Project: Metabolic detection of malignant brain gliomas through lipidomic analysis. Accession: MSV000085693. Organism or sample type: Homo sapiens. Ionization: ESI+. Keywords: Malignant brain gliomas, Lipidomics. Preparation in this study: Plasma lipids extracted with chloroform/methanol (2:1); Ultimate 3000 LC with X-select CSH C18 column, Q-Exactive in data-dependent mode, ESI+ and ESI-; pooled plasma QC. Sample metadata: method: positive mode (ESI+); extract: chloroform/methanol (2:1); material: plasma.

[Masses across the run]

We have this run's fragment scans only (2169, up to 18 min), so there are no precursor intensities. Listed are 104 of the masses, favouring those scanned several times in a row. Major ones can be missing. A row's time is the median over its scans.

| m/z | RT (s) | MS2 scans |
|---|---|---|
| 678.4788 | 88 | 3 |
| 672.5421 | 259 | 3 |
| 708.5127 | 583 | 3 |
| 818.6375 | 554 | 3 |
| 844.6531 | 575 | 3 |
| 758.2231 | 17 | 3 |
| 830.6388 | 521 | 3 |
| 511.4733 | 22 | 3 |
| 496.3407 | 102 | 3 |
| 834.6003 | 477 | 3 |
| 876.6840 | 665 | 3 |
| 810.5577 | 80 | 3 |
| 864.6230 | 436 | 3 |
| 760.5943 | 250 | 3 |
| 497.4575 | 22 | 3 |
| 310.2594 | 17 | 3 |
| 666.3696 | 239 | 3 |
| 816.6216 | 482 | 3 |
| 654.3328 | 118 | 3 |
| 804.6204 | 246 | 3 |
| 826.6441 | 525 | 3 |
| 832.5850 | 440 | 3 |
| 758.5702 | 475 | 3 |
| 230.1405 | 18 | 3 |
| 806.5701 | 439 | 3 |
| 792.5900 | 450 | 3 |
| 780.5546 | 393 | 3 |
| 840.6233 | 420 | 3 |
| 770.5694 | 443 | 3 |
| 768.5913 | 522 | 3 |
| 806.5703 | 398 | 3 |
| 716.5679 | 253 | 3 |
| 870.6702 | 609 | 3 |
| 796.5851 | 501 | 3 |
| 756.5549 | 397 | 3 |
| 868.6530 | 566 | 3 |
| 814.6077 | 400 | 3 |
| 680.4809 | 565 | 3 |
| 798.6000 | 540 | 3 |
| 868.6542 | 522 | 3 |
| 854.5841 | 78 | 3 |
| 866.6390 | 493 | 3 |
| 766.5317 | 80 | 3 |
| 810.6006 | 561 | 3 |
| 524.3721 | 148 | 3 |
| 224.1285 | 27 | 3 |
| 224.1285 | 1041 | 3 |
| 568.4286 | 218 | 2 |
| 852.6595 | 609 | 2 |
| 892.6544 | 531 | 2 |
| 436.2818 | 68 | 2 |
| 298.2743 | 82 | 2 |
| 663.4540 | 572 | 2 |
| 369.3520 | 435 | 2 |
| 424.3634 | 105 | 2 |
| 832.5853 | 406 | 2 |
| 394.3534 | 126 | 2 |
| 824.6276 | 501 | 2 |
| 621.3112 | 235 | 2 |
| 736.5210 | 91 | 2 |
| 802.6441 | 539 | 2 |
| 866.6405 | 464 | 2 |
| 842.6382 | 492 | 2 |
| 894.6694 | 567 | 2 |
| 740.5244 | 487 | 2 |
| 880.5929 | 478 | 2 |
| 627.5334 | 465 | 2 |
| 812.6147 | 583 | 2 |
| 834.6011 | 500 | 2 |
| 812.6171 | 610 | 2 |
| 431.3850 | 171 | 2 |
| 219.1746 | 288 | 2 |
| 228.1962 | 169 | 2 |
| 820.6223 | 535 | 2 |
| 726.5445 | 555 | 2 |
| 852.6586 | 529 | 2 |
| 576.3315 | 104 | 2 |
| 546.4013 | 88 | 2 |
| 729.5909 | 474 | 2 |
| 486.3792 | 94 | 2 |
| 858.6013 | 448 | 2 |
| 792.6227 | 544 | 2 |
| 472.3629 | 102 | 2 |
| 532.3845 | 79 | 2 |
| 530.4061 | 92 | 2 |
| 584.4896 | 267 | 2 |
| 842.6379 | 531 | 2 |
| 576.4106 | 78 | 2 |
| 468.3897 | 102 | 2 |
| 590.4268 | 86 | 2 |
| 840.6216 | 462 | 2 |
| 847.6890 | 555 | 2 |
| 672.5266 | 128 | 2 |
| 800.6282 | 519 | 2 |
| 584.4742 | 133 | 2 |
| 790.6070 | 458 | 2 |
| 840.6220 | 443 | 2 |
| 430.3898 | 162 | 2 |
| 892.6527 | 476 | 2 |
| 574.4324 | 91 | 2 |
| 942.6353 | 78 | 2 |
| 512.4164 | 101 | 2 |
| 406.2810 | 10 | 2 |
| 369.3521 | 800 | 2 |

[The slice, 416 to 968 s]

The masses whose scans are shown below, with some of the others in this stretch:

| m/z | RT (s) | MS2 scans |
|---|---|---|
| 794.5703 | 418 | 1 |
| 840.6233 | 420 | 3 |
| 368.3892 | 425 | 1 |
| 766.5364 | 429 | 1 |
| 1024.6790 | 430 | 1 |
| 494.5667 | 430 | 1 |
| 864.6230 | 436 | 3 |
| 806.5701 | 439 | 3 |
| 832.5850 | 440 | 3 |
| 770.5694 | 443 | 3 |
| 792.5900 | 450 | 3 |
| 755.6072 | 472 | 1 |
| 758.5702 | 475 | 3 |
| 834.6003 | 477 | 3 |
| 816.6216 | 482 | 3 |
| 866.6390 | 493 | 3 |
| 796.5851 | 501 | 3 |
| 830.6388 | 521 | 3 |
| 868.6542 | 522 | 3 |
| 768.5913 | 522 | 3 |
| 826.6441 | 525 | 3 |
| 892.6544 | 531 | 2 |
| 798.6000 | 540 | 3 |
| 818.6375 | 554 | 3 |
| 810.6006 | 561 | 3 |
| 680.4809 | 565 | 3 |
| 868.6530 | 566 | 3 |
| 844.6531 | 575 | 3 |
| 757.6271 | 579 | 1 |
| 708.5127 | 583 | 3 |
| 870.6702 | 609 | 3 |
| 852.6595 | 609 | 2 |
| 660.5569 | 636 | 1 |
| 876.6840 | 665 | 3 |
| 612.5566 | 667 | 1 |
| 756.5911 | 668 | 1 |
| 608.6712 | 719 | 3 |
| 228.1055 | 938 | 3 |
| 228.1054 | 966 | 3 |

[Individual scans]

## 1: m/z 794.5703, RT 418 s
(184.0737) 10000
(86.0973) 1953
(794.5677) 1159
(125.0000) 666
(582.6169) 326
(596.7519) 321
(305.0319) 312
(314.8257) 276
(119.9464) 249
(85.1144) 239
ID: Composition C45H81NO8P+; not identified further.
Assigned peaks: 794.5677 C45H81NO8P+ (precursor); 184.0737 C5H15NO4P+; 125.0000 C2H6O4P+; 86.0973 C5H12N+

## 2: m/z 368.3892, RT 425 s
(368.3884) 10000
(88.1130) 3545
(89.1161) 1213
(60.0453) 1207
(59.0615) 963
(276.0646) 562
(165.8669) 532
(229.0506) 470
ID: Ion formula probably C24H50NO+. This scan alone may not settle the call.
Assigned peaks: 368.3884 C24H50NO+ (precursor); 88.1130 C5H14N+; 60.0453 C2H6NO+

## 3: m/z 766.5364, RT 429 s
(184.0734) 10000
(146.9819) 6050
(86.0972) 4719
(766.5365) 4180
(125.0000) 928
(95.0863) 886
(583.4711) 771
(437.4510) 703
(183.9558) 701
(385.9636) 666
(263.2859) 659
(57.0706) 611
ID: Ion formula probably C41H78NNaO8P+. Class: Glycerophospholipids.
Assigned peaks: 766.5365 C41H78NNaO8P+ (precursor); 146.9819 C2H5NaO4P+; 95.0863 C7H11+; 86.0972 C5H12N+; 57.0706 C4H9+

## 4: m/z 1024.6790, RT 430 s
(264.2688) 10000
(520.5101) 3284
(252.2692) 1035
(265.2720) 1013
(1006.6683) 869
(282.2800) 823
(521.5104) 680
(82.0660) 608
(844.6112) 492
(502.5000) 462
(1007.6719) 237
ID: Likely formula C52H97NO18 ([M+H]+, ion C52H98NO18+). Class: Sphingolipids.
Assigned peaks: 1006.6683 C52H96NO17+ loss of H2O; 502.5000 C34H64NO+; 282.2800 C18H36NO+; 264.2688 C18H34N+; 252.2692 C17H34N+; 82.0660 C5H8N+
Possible structures for C52H97NO18 [M+H]+ (probability): CCCCCCCCCCCCCC=CC(O)C(COC1OC(CO)C(OC2OC(CO)C(OC3OC(CO)C(O)C(O)C3O)C(O)C2O)C(O)C1O)NC(=O)CCCCCCCCCCCCCCC 29%; iGb3Cer d18:1/16:0, CCCCCCCCCCCCCC=CC(O)C(COC1OC(CO)C(OC2OC(CO)C(O)C(OC3OC(CO)C(O)C(O)C3O)C2O)C(O)C1O)NC(=O)CCCCCCCCCCCCCCC 9%; CCCCCCCCCCCCCC=CC(O)C(COC1OC(COC2OC(COC3OC(CO)C(O)C(O)C3O)C(O)C(O)C2O)C(O)C(O)C1O)NC(=O)CCCCCCCCCCCCCCC 5%; not listed 57%

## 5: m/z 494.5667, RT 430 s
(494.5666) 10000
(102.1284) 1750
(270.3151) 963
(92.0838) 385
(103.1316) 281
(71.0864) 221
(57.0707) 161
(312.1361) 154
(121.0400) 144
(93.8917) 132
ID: Composition C34H72N+; not identified further. Class: Organonitrogen compounds.
Assigned peaks: 494.5666 C34H72N+ (precursor); 102.1284 C6H16N+; 71.0864 C5H11+; 57.0707 C4H9+

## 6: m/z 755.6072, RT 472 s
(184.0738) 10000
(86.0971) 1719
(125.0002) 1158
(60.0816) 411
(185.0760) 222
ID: SM 38:3;O2, C43H83N2O6P, [M+H]+; sphingomyelin by its class-specific fragments. Only the total of carbons and double bonds is known.
Assigned peaks: 184.0738 C5H15NO4P+; 125.0002 C2H6O4P+; 86.0971 C5H12N+; 60.0816 C3H10N+

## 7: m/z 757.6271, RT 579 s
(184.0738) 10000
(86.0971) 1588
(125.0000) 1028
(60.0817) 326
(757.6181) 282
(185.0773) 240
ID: [M+H]+ of SM 38:2;O2, C43H85N2O6P.
Assigned peaks: 757.6181 C43H86N2O6P+ (precursor); 184.0738 C5H15NO4P+; 125.0000 C2H6O4P+; 86.0971 C5H12N+

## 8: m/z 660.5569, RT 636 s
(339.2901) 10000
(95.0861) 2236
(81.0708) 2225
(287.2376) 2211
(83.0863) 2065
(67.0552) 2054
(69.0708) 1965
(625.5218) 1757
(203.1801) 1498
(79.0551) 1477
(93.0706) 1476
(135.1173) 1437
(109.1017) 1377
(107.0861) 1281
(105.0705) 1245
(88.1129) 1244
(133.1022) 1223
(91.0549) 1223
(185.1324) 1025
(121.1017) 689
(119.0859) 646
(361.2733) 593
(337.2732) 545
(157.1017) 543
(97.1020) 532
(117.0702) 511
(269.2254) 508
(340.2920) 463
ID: Composition C41H74NO5+; not identified further.
Assigned peaks: 625.5218 C41H69O4+ loss of H2O + NH3; 339.2901 C21H39O3+; 287.2376 C20H31O+; 203.1801 C15H23+; 185.1324 C14H17+; 157.1017 C12H13+; 135.1173 C10H15+; 133.1022 C10H13+; 121.1017 C9H13+; 119.0859 C9H11+; 117.0702 C9H9+; 109.1017 C8H13+; 107.0861 C8H11+; 105.0705 C8H9+; 97.1020 C7H13+; 95.0861 C7H11+; 93.0706 C7H9+; 91.0549 C7H7+; 83.0863 C6H11+; 81.0708 C6H9+; 79.0551 C6H7+; 69.0708 C5H9+; 67.0552 C5H7+

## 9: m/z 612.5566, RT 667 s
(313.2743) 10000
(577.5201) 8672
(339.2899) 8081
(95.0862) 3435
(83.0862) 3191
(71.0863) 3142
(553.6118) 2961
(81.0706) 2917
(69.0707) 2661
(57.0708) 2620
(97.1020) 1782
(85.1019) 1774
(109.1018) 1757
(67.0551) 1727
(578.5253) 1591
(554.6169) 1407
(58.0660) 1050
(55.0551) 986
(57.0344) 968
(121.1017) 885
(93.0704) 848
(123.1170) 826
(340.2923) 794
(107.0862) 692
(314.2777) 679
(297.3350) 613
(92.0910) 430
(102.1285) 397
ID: Composition C37H74NO5+; not identified further.
Assigned peaks: 577.5201 C37H69O4+ loss of H2O + NH3; 339.2899 C21H39O3+; 313.2743 C19H37O3+; 123.1170 C9H15+; 121.1017 C9H13+; 109.1018 C8H13+; 107.0862 C8H11+; 97.1020 C7H13+; 95.0862 C7H11+; 93.0704 C7H9+; 85.1019 C6H13+; 83.0862 C6H11+; 81.0706 C6H9+; 71.0863 C5H11+; 69.0707 C5H9+; 67.0551 C5H7+; 57.0708 C4H9+; 57.0344 C3H5O+; 55.0551 C4H7+

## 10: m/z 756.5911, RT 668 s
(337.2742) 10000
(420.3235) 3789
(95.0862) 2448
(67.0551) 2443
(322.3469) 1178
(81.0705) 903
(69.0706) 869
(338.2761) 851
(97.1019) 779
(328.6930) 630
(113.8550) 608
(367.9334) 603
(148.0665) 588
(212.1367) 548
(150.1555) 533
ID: Composition C43H83NO7P+; not identified further.
Assigned peaks: 337.2742 C21H37O3+; 97.1019 C7H13+; 95.0862 C7H11+; 81.0705 C6H9+; 69.0706 C5H9+; 67.0551 C5H7+

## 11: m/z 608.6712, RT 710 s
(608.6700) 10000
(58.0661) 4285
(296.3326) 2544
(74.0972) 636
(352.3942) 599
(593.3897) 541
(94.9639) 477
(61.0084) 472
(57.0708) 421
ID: Composition C41H86NO+; not identified further.
Assigned peaks: 608.6700 C41H86NO+ (precursor); 352.3942 C24H50N+; 296.3326 C20H42N+; 74.0972 C4H12N+; 58.0661 C3H8N+; 57.0708 C4H9+

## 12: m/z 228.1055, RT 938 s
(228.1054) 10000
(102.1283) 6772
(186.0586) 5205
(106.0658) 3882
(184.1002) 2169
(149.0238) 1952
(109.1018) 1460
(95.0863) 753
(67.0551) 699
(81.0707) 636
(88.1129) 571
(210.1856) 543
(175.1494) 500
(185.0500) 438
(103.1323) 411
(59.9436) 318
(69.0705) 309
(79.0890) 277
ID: Best formula C11H17NO2S as [M+H]+; not identified further.
Assigned peaks: 228.1054 C11H18NO2S+ (precursor); 186.0586 C8H12NO2S+ loss of C3H6; 109.1018 C8H13+ loss of C3H5NO2S; 106.0658 C7H8N+ loss of C4H10O2S; 95.0863 C7H11+ loss of C4H7NO2S; 88.1129 C5H14N+ loss of C6H4O2S; 81.0707 C6H9+ loss of C5H9NO2S; 69.0705 C5H9+ loss of C6H9NO2S; 67.0551 C5H7+ loss of C6H11NO2S

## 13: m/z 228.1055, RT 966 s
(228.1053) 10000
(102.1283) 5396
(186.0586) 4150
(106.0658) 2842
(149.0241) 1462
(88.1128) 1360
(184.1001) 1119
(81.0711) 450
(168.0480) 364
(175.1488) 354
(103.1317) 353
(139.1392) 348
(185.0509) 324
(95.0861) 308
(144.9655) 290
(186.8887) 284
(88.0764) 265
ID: Ion C11H18NO2S+; neutral C11H17NO2S, RDBE 4; structure open.
Assigned peaks: 228.1053 C11H18NO2S+ (precursor); 186.0586 C8H12NO2S+ loss of C3H6; 168.0480 C8H10NOS+ loss of C3H8O; 106.0658 C7H8N+ loss of C4H10O2S; 95.0861 C7H11+ loss of C4H7NO2S; 88.1128 C5H14N+ loss of C6H4O2S; 88.0764 C4H10NO+ loss of C7H8OS; 81.0711 C6H9+ loss of C5H9NO2S

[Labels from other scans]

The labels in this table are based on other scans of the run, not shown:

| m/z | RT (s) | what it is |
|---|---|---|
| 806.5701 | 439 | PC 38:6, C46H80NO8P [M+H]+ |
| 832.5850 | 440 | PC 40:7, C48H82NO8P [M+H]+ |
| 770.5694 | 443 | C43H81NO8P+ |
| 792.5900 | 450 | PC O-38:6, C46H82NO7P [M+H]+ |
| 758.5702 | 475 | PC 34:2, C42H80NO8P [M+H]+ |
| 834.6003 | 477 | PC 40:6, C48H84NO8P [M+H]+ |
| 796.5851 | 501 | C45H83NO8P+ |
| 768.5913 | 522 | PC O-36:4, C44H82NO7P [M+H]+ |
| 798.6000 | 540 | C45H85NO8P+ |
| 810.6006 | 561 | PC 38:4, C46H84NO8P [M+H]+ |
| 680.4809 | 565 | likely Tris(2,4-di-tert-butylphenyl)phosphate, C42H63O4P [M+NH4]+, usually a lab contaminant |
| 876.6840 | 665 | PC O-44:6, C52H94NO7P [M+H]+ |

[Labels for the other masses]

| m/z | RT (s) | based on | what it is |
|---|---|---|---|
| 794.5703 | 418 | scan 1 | C45H81NO8P+ |
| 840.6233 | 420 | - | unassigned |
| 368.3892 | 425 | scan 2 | tentatively C24H50NO+ |
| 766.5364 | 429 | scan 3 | tentatively C41H78NNaO8P+ |
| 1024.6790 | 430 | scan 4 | probably C52H97NO18 [M+H]+ |
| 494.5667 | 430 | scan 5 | C34H72N+ |
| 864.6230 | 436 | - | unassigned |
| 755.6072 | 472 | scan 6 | SM 38:3;O2, C43H83N2O6P [M+H]+ |
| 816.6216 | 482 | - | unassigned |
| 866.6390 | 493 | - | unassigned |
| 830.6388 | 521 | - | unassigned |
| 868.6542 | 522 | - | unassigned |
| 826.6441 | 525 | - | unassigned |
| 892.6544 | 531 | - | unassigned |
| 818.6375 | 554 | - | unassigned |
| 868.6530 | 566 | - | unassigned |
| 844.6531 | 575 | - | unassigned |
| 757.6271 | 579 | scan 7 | SM 38:2;O2, C43H85N2O6P [M+H]+ |
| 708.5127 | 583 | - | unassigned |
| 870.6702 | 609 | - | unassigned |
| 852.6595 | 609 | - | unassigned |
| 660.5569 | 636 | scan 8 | C41H74NO5+ |
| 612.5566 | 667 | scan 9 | C37H74NO5+ |
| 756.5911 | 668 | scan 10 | C43H83NO7P+ |
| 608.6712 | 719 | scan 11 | C41H86NO+ |
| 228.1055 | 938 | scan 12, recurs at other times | probably C11H17NO2S [M+H]+ (perhaps background, or a peak's tail) |
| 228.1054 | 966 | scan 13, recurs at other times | C11H18NO2S+ (perhaps background, or a peak's tail) |